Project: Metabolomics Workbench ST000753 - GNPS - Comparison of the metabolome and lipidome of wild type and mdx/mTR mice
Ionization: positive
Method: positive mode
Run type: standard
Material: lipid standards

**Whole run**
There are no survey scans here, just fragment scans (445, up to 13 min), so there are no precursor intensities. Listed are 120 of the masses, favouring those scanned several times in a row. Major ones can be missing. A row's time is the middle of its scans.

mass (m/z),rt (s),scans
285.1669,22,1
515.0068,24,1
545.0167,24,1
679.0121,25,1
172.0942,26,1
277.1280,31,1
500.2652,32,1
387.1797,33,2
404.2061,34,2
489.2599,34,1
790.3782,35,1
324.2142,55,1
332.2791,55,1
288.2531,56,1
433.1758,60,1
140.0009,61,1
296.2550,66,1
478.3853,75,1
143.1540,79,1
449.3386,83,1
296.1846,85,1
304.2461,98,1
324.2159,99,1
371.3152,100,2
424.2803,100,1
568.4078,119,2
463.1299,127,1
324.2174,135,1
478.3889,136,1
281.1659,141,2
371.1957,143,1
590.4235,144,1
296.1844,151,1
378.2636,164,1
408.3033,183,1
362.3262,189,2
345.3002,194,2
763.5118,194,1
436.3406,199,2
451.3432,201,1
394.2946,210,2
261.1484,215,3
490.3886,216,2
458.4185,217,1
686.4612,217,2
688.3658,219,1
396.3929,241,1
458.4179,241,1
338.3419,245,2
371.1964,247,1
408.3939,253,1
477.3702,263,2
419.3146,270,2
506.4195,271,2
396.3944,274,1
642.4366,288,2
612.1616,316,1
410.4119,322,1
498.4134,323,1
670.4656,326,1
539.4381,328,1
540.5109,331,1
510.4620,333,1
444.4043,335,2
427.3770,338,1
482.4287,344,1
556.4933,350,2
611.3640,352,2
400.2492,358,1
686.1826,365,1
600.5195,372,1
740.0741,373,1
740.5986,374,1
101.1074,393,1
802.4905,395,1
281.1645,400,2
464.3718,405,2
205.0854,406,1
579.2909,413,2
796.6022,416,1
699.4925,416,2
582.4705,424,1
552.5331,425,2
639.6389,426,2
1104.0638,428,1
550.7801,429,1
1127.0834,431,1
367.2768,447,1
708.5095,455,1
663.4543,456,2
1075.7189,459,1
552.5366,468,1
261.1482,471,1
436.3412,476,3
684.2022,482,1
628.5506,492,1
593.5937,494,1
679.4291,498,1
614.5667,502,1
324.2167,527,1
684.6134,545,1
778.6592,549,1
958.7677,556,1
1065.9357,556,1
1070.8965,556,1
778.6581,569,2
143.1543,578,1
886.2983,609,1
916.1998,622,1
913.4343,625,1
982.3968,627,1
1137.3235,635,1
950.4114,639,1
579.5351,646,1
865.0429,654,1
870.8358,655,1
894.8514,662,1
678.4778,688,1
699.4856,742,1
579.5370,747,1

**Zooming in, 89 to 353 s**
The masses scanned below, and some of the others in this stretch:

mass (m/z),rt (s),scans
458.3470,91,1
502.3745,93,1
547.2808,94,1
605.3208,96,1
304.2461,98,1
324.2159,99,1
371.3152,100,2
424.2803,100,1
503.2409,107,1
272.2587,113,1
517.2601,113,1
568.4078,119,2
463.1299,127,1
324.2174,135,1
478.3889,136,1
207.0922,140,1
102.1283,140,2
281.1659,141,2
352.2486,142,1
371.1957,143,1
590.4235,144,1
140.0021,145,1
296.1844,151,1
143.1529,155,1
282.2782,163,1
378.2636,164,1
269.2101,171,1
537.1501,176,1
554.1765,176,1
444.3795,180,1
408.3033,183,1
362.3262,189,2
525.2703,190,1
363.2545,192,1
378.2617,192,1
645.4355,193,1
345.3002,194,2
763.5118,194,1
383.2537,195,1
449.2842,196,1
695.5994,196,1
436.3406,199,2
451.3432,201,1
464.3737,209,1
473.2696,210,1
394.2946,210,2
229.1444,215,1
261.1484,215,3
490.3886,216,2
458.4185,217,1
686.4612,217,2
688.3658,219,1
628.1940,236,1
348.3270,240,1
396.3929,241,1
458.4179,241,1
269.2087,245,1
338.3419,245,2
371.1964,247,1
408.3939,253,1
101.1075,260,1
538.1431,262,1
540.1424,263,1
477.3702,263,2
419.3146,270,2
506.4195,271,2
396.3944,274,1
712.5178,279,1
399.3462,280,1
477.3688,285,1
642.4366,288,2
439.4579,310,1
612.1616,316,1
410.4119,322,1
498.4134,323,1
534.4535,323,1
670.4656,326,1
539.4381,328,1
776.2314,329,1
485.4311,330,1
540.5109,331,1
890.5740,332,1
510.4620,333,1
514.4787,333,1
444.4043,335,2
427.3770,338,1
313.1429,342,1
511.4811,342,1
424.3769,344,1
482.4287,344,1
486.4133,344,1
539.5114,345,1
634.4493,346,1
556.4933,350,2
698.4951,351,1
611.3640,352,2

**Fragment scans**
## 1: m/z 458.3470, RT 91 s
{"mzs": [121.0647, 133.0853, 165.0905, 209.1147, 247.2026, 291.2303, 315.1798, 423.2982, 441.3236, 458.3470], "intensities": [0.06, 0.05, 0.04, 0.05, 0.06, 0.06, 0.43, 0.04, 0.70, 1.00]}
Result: C25H48NO6+; most likely C25H44O6 as [M+NH4]+. No structure assigned. Class: Benzene and substituted derivatives.
Chance of each structure for C25H44O6 [M+NH4]+: CCCCCCC(C)(C)c1ccc(OCCOCCOCCOCCOCCO)cc1: 0.50; CCCCCCCCCc1ccc(OCCOCCOCCOCCOCCO)cc1: 0.06; CCC(C)CCC(CC)c1ccc(OCCOCCOCCOCCOCCO)cc1: 0.04; CCCCCC(C)(CC)c1ccc(OCCOCCOCCOCCOCCO)cc1: 0.04; not listed: 0.36
Annotated peaks: 121.0647 = C8H9O+; 165.0905 = C10H13O2+; 315.1798 = C16H27O6+; 441.3236 = C25H45O6+ loss of NH3; 458.3470 = C25H48NO6+ precursor

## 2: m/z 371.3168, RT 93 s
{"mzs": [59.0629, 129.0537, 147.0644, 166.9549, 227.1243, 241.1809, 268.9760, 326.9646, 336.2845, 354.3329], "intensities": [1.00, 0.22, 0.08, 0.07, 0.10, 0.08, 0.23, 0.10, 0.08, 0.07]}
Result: Best ion formula, uncertain: C22H43O4+. The call may need more than this one scan.

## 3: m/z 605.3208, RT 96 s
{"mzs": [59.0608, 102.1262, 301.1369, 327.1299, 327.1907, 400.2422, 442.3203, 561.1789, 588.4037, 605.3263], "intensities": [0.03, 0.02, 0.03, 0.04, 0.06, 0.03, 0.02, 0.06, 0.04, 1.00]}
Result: Fragments with one fitting formula: 102.1262 C6H16N+, 59.0608 C2H7N2+.

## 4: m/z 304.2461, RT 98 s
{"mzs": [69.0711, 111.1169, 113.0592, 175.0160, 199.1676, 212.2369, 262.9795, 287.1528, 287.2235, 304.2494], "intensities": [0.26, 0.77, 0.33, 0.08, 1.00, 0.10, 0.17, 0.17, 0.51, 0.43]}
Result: Likely 2,2,4-Trimethyl-1,3-pentadienol diisobutyrate, CC(C)C(=O)OCC(C)(C)C(OC(=O)C(C)C)C(C)C (C16H30O4, [M+NH4]+). Class: Carboxylic acids and derivatives.
Chance of each structure for C16H30O4 [M+NH4]+: 2,2,4-Trimethyl-1,3-pentadienol diisobutyrate, CC(C)C(=O)OCC(C)(C)C(OC(=O)C(C)C)C(C)C: 0.85; not listed: 0.15
Annotated peaks: 69.0711 = C5H9+; 111.1169 = C8H15+; 113.0592 = C6H9O2+; 199.1676 = C12H23O2+; 212.2369 = C14H30N+ loss of C2H4O4; 287.2235 = C16H31O4+ loss of NH3; 304.2494 = C16H34NO4+ precursor

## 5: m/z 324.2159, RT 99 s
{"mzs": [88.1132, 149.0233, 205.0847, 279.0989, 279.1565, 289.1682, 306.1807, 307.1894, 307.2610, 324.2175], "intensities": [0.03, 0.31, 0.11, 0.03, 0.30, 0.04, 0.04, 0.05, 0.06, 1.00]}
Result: Ion formula C18H30NO4+; adduct and structure open.
Annotated peaks: 88.1132 = C5H14N+; 149.0233 = C8H5O3+; 279.1565 = C16H23O4+ loss of C2H7N; 307.1894 = C18H27O4+ loss of NH3; 324.2175 = C18H30NO4+ precursor

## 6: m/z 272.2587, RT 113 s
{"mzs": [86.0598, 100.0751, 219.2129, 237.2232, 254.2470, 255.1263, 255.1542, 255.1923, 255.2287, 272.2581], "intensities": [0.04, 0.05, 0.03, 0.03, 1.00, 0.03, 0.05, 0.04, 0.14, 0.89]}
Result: Best ion formula, uncertain: C16H34NO2+. A better scan would help confirm this.
Annotated peaks: 86.0598 = C4H8NO+; 100.0751 = C5H10NO+; 254.2470 = C16H32NO+ loss of H2O; 272.2581 = C16H34NO2+ precursor

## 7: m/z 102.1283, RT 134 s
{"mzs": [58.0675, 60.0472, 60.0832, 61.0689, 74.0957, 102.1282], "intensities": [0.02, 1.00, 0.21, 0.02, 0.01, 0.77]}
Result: Best ion formula, uncertain: C6H16N+.

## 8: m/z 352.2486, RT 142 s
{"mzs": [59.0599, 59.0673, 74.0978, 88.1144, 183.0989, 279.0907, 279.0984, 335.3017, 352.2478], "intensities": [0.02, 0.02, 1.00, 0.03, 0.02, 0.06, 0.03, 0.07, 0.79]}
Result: Ion formula C20H34NO4+; adduct and structure open. A better scan would help confirm this.
Annotated peaks: 74.0978 = C4H12N+; 352.2478 = C20H34NO4+ precursor

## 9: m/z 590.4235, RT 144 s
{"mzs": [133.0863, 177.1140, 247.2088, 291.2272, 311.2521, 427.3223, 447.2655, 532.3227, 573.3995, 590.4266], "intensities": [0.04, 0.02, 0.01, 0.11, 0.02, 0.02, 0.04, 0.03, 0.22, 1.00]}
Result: [M+NH4]+ of C31H56O9; a weak lead is CCCCCCCCCc1ccc(OCCOCCOCCOCCOCCOCCOCCOCCO)cc1 or something close to it.
Chance of each structure for C31H56O9 [M+NH4]+: CCCCCCCCCc1ccc(OCCOCCOCCOCCOCCOCCOCCOCCO)cc1: 0.24; CCCCCCC(C)(C)c1ccc(OCCOCCOCCOCCOCCOCCOCCOCCO)cc1: 0.11; CCCCC(CCCC)c1ccc(OCCOCCOCCOCCOCCOCCOCCOCCO)cc1: 0.04; CCC(C)CCC(CC)c1ccc(OCCOCCOCCOCCOCCOCCOCCOCCO)cc1: 0.04; not listed: 0.57
Annotated peaks: 427.3223 = C28H43O3+; 573.3995 = C31H57O9+ loss of NH3; 590.4266 = C31H60NO9+ precursor

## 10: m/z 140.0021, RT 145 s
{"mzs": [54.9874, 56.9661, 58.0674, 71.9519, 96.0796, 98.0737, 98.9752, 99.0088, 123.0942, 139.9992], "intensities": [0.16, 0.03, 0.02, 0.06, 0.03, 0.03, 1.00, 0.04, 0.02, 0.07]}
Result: Likely inorganic or metal-containing ion.

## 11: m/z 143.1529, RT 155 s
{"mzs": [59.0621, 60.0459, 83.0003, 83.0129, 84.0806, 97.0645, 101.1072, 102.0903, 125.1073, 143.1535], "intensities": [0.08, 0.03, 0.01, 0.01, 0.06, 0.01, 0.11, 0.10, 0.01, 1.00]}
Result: C8H19N2+; most likely C8H18N2 as [M+H]+. No structure assigned.

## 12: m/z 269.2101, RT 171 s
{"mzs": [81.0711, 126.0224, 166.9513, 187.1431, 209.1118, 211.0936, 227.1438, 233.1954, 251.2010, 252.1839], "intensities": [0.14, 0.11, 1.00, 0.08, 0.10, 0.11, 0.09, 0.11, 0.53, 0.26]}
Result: Losses from the precursor: NH3 to 252.1839, H2O to 251.2010. Fragments with one fitting formula: 81.0711 C6H9+.

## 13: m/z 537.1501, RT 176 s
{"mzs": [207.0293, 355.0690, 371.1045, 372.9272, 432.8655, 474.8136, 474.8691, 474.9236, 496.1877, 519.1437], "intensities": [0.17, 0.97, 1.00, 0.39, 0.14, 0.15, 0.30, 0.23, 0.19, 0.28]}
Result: Likely siloxane background ion. A better scan would help confirm this.

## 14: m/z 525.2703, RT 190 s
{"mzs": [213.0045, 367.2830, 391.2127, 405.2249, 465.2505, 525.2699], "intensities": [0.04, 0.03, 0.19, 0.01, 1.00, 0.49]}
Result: Losses from the precursor: C2H4O2 to 465.2505. Formula candidates: C27H41O10+, score 0.19.

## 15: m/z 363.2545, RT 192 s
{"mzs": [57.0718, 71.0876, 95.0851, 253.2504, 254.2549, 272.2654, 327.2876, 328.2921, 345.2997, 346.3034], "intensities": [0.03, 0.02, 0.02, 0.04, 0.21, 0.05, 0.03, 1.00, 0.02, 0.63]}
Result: Best ion formula, uncertain: C22H35O4+. Some main peaks are unassigned, so the spectrum may be mixed.

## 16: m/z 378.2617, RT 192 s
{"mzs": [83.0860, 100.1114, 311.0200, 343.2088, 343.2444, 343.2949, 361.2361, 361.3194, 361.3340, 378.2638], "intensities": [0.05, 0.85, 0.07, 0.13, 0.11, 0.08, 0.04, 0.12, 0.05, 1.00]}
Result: Best ion formula, uncertain: C22H36NO4+. The call may need more than this one scan.
Chance of each structure for C22H35NO4 [M+H]+: CCCCCCCCOC(=O)c1ccccc1C(=O)OCCN(CC)CC: 0.10; not listed: 0.90
Annotated peaks: 83.0860 = C6H11+; 100.1114 = C6H14N+; 361.2361 = C22H33O4+ loss of NH3; 378.2638 = C22H36NO4+ precursor

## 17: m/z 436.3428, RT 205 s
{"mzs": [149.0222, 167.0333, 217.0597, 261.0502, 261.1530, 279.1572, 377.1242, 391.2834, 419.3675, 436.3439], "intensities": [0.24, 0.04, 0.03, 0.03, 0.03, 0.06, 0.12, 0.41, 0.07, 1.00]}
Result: C26H46NO4+; most likely C26H42O4 as [M+NH4]+. No structure assigned. Class: Benzene and substituted derivatives.
Annotated peaks: 149.0222 = C8H5O3+; 167.0333 = C8H7O4+; 279.1572 = C16H23O4+; 391.2834 = C24H39O4+ loss of C2H7N; 436.3439 = C26H46NO4+ precursor

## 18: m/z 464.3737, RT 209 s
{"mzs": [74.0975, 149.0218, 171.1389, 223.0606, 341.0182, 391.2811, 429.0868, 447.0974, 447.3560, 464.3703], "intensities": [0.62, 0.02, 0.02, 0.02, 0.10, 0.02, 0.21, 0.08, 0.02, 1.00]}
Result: Best ion formula, uncertain: C28H50NO4+. A better scan would help confirm this.
Annotated peaks: 74.0975 = C4H12N+; 464.3703 = C28H50NO4+ precursor

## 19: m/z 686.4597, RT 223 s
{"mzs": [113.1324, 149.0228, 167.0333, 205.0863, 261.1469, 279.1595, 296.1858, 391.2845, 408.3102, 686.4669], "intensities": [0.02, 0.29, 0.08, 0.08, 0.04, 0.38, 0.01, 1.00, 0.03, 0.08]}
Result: Best ion formula, uncertain: C40H64NO8+. Another ion of the same compound would help confirm this.
Annotated peaks: 149.0228 = C8H5O3+; 167.0333 = C8H7O4+; 205.0863 = C12H13O3+; 279.1595 = C16H23O4+; 391.2845 = C24H39O4+; 686.4669 = C40H64NO8+ precursor

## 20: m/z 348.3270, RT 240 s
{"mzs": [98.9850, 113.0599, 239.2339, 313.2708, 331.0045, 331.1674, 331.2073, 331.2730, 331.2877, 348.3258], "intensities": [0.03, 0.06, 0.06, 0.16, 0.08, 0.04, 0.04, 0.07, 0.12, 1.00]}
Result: No annotation.

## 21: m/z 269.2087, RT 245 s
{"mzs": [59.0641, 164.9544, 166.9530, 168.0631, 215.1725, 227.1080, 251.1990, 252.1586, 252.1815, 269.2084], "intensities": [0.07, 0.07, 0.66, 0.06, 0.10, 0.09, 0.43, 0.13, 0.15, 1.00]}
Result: Losses from the precursor: NH3 to 252.1815, H2O to 251.1990.

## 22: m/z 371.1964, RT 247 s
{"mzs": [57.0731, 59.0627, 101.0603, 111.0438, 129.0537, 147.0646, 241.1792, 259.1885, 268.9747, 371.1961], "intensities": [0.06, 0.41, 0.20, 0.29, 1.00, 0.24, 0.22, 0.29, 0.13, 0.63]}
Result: Best ion formula, uncertain: C16H27N4O6+. The call may need more than this one scan.
Annotated peaks: 101.0603 = C5H9O2+; 111.0438 = C6H7O2+; 129.0537 = C6H9O3+; 147.0646 = C6H11O4+; 241.1792 = C14H25O3+; 259.1885 = C14H27O4+; 371.1961 = C16H27N4O6+ precursor

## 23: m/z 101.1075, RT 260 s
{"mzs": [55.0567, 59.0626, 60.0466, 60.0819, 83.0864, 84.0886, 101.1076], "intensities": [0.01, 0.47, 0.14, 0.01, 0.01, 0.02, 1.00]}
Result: C5H13N2+; most likely C5H12N2 as [M+H]+. No structure assigned.

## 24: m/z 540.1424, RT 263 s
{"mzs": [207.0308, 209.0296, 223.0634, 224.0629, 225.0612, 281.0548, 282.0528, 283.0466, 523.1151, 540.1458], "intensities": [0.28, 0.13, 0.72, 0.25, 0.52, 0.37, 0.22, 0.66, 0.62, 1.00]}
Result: Losses from the precursor: NH3 to 523.1151.

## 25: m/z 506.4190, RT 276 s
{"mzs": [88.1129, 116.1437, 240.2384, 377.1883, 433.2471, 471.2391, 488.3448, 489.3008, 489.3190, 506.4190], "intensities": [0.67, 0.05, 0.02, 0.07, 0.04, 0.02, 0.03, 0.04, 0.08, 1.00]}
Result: Fragments with one fitting formula: 116.1437 C7H18N+, 88.1129 C5H14N+. Formula candidates: C31H56NO4+, score 0.14.

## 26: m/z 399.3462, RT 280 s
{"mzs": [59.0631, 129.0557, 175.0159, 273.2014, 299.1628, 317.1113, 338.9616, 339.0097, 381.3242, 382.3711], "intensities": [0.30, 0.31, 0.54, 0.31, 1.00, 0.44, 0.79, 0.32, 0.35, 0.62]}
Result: Unknown.

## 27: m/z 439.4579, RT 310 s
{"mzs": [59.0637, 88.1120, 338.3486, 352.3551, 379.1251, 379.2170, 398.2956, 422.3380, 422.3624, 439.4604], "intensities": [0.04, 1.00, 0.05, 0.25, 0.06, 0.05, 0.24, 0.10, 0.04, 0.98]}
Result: Best ion formula, uncertain: C28H59N2O+. A better scan would help confirm this.
Annotated peaks: 88.1120 = C5H14N+; 352.3551 = C23H46NO+ loss of C5H13N; 439.4604 = C28H59N2O+ precursor

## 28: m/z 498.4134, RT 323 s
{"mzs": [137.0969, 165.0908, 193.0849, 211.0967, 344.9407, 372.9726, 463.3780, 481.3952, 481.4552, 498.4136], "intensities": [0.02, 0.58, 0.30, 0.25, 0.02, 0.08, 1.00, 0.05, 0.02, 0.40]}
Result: C29H56NO5+; most likely C29H52O5 as [M+NH4]+. No structure assigned.
Annotated peaks: 165.0908 = C10H13O2+; 193.0849 = C11H13O3+; 211.0967 = C11H15O4+; 463.3780 = C29H51O4+ loss of H2O + NH3; 498.4136 = C29H56NO5+ precursor

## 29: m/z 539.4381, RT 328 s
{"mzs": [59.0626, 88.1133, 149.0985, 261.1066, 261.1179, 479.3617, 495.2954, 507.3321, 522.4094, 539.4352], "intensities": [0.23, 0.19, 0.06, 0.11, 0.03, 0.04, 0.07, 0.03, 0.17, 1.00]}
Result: Losses from the precursor: NH3 to 522.4094. Fragments with one fitting formula: 88.1133 C5H14N+.

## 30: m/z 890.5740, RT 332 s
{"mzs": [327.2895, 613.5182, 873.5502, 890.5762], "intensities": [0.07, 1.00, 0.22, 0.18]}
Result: C46H85NO13P+; most likely C46H81O13P as [M+NH4]+. No structure assigned. Class: Glycerophospholipids.
Annotated peaks: 327.2895 = C20H39O3+; 613.5182 = C40H69O4+; 873.5502 = C46H82O13P+ loss of NH3; 890.5762 = C46H85NO13P+ precursor

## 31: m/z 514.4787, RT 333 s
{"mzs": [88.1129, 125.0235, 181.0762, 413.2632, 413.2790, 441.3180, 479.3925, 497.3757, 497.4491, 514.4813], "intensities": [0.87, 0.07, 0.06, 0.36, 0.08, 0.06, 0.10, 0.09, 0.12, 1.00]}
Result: Losses from the precursor: NH3 to 497.4491. Fragments with one fitting formula: 88.1129 C5H14N+.

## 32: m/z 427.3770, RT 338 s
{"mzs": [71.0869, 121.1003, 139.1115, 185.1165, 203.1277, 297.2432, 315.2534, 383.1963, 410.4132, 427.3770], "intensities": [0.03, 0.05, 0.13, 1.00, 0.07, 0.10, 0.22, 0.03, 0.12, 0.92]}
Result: Ion formula C26H51O4+; adduct and structure open. Class: Fatty Acyls.
Annotated peaks: 121.1003 = C9H13+; 139.1115 = C9H15O+; 185.1165 = C10H17O3+; 203.1277 = C10H19O4+; 297.2432 = C18H33O3+; 315.2534 = C18H35O4+; 427.3770 = C26H51O4+ precursor

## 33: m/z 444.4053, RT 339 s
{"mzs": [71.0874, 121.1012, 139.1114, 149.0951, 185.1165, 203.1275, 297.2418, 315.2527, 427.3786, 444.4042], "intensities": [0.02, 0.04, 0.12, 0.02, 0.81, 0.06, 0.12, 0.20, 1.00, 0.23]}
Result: C26H54NO4+; most likely C26H50O4 as [M+NH4]+. No structure assigned.
Annotated peaks: 121.1012 = C9H13+; 139.1114 = C9H15O+; 185.1165 = C10H17O3+; 203.1275 = C10H19O4+; 315.2527 = C18H35O4+; 427.3786 = C26H51O4+ loss of NH3; 444.4042 = C26H54NO4+ precursor

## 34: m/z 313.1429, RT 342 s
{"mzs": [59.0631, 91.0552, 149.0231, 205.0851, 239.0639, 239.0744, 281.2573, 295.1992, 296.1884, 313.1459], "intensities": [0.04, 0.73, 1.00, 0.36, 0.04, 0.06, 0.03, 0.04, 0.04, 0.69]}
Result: [M+H]+ of C19H20O4; probably Benzyl butyl phthalate, CCCCOC(=O)c1ccccc1C(=O)OCc1ccccc1 or a near isomer. Class: Benzene and substituted derivatives.
Chance of each structure for C19H20O4 [M+H]+: Benzyl butyl phthalate, CCCCOC(=O)c1ccccc1C(=O)OCc1ccccc1: 0.45; not listed: 0.55
Annotated peaks: 91.0552 = C7H7+; 149.0231 = C8H5O3+; 205.0851 = C12H13O3+; 313.1459 = C19H21O4+ precursor

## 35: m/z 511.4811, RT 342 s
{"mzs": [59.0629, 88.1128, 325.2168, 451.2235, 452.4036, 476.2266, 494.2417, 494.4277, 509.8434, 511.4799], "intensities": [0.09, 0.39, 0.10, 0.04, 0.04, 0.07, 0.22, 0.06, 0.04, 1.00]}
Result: Losses from the precursor: C3H9N to 452.4036. Fragments with one fitting formula: 88.1128 C5H14N+.

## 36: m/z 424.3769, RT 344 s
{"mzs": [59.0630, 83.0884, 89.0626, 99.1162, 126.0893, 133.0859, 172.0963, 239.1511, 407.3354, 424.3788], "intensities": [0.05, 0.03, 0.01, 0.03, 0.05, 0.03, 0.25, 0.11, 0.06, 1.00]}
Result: Best ion formula, uncertain: C26H50NO3+. A better scan would help confirm this.
Annotated peaks: 99.1162 = C7H15+; 172.0963 = C8H14NO3+; 424.3788 = C26H50NO3+ precursor

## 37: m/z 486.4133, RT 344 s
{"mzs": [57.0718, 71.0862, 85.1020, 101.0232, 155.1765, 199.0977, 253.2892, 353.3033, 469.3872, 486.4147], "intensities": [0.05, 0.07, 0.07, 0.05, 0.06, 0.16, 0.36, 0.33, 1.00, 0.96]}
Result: C28H56NO5+; most likely C28H52O5 as [M+NH4]+. No structure assigned.
Annotated peaks: 71.0862 = C5H11+; 85.1020 = C6H13+; 101.0232 = C4H5O3+; 199.0977 = C10H15O4+; 253.2892 = C18H37+; 353.3033 = C22H41O3+; 469.3872 = C28H53O5+ loss of NH3; 486.4147 = C28H56NO5+ precursor

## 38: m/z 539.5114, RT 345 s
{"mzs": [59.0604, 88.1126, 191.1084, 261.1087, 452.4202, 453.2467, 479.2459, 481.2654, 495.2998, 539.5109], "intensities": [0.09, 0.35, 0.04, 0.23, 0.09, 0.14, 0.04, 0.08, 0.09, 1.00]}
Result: Fragments with one fitting formula: 88.1126 C5H14N+, 59.0604 C2H7N2+.

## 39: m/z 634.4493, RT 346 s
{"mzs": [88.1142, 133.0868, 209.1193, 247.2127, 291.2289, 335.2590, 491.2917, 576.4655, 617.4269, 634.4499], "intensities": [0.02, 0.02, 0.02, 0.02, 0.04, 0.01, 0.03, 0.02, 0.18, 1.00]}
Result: [M+NH4]+ of C33H60O10: Nonoxynol-9, CCCCCCCCCc1ccc(OCCOCCOCCOCCOCCOCCOCCOCCOCCO)cc1, or an isomer much like it. Class: Phenol ethers.
Chance of each structure for C33H60O10 [M+NH4]+: Nonoxynol-9, CCCCCCCCCc1ccc(OCCOCCOCCOCCOCCOCCOCCOCCOCCO)cc1: 0.32; CCC(C)CCC(CC)c1ccc(OCCOCCOCCOCCOCCOCCOCCOCCOCCO)cc1: 0.07; CCC(C)CC(C)(CC)c1ccc(OCCOCCOCCOCCOCCOCCOCCOCCOCCO)cc1: 0.06; CCCCCCC(C)(C)c1ccc(OCCOCCOCCOCCOCCOCCOCCOCCOCCO)cc1: 0.04; not listed: 0.51
Annotated peaks: 133.0868 = C6H13O3+; 291.2289 = C19H31O2+; 335.2590 = C21H35O3+; 617.4269 = C33H61O10+ loss of NH3; 634.4499 = C33H64NO10+ precursor

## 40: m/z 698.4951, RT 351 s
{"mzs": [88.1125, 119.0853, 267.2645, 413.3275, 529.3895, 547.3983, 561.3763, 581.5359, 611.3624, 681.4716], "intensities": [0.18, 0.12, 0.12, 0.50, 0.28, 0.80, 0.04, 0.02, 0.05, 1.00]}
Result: Best ion formula, uncertain: C42H68NO7+.
Chance of each structure for C42H64O7 [M+NH4]+: CCCCCCCCCCCCCCCCCC(=O)OCC(O)C1OC(c2ccc(C)c(C)c2)OC2COC(c3ccc(C)c(C)c3)OC21: 0.23; not listed: 0.77
Annotated peaks: 119.0853 = C9H11+; 413.3275 = C24H45O5+; 529.3895 = C33H53O5+; 547.3983 = C33H55O6+; 681.4716 = C42H65O7+ loss of NH3

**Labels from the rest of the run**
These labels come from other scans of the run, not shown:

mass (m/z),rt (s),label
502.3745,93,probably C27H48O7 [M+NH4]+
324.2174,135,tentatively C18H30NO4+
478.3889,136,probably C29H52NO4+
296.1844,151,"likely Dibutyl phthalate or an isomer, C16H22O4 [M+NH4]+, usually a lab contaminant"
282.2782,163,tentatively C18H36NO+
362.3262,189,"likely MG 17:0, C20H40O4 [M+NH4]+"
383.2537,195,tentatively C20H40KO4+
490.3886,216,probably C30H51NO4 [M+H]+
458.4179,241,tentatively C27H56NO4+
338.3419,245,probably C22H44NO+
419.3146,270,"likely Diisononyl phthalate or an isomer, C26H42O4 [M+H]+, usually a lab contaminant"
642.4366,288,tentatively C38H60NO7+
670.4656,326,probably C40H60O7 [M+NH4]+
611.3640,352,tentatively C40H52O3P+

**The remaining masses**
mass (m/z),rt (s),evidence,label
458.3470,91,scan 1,probably C25H44O6 [M+NH4]+
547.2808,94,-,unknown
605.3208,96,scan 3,unknown
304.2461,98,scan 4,"likely 2,2,4-Trimethyl-1,3-pentadienol diisobutyrate, C16H30O4 [M+NH4]+, usually a lab contaminant"
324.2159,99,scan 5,C18H30NO4+
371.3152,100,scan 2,tentatively C22H43O4+
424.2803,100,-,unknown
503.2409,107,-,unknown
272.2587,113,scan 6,tentatively C16H34NO2+
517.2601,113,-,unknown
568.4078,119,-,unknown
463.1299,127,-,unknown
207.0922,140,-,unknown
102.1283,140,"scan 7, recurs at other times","tentatively C6H16N+ (perhaps background, or a peak's tail)"
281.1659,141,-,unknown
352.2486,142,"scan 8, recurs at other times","probably C20H34NO4+ (perhaps background, or a peak's tail)"
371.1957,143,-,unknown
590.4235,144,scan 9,"tentatively CCCCCCCCCc1ccc(OCCOCCOCCOCCOCCOCCOCCOCCO)cc1 or an isomer, C31H56O9 [M+NH4]+, usually a lab contaminant"
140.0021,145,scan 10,probably an inorganic or metal-containing ion
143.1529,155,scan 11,probably C8H18N2 [M+H]+
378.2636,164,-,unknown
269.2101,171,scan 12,unknown
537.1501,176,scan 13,probably a siloxane background ion
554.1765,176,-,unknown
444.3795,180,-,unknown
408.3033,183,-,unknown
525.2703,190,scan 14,unknown
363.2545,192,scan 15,tentatively C22H35O4+ (the spectrum may be mixed)
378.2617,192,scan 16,tentatively C22H36NO4+
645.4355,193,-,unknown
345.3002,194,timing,probably [M+H]+ of the molecule that gives 362.3262 (likely MG 17:0)
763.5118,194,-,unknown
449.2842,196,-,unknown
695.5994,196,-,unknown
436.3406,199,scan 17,probably C26H42O4 [M+NH4]+
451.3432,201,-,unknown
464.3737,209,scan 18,tentatively C28H50NO4+
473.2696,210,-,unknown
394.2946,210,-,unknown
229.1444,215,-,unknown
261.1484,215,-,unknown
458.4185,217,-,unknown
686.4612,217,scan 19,tentatively C40H64NO8+
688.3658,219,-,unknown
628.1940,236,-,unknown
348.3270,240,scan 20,unknown
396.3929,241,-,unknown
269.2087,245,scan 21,unknown
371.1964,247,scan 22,tentatively C16H27N4O6+
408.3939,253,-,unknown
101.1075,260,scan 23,probably C5H12N2 [M+H]+
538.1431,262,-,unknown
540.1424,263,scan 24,unknown
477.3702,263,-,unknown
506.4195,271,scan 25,unknown
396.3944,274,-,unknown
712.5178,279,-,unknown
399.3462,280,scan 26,unknown
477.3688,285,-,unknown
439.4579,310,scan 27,tentatively C28H59N2O+
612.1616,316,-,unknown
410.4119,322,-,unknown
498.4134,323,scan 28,probably C29H52O5 [M+NH4]+
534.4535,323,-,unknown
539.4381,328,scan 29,unknown
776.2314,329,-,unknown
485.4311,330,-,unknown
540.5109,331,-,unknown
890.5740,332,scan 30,probably C46H81O13P [M+NH4]+
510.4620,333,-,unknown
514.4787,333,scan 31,unknown
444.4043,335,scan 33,probably C26H50O4 [M+NH4]+
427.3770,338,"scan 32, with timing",probably [M+H]+ of the molecule that gives 444.4043 (C26H50O4)
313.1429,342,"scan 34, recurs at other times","likely Benzyl butyl phthalate or an isomer, C19H20O4 [M+H]+, usually a lab contaminant (perhaps background, or a peak's tail)"
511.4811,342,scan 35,unknown
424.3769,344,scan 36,tentatively C26H50NO3+
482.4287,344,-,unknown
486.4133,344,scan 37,probably C28H52O5 [M+NH4]+
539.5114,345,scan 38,unknown
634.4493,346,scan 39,"Nonoxynol-9 or an isomer, C33H60O10 [M+NH4]+, usually a lab contaminant"
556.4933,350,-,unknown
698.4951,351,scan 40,tentatively C42H68NO7+

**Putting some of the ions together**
- At 189 s, 2 masses probably come from one molecule, likely MG 17:0 (C20H40O4): 362.3262 [M+NH4]+ and 345.3002 [M+H]+.
- At 335 s, 2 masses probably come from one molecule, C26H50O4: 444.4043 [M+NH4]+ and 427.3770 [M+H]+.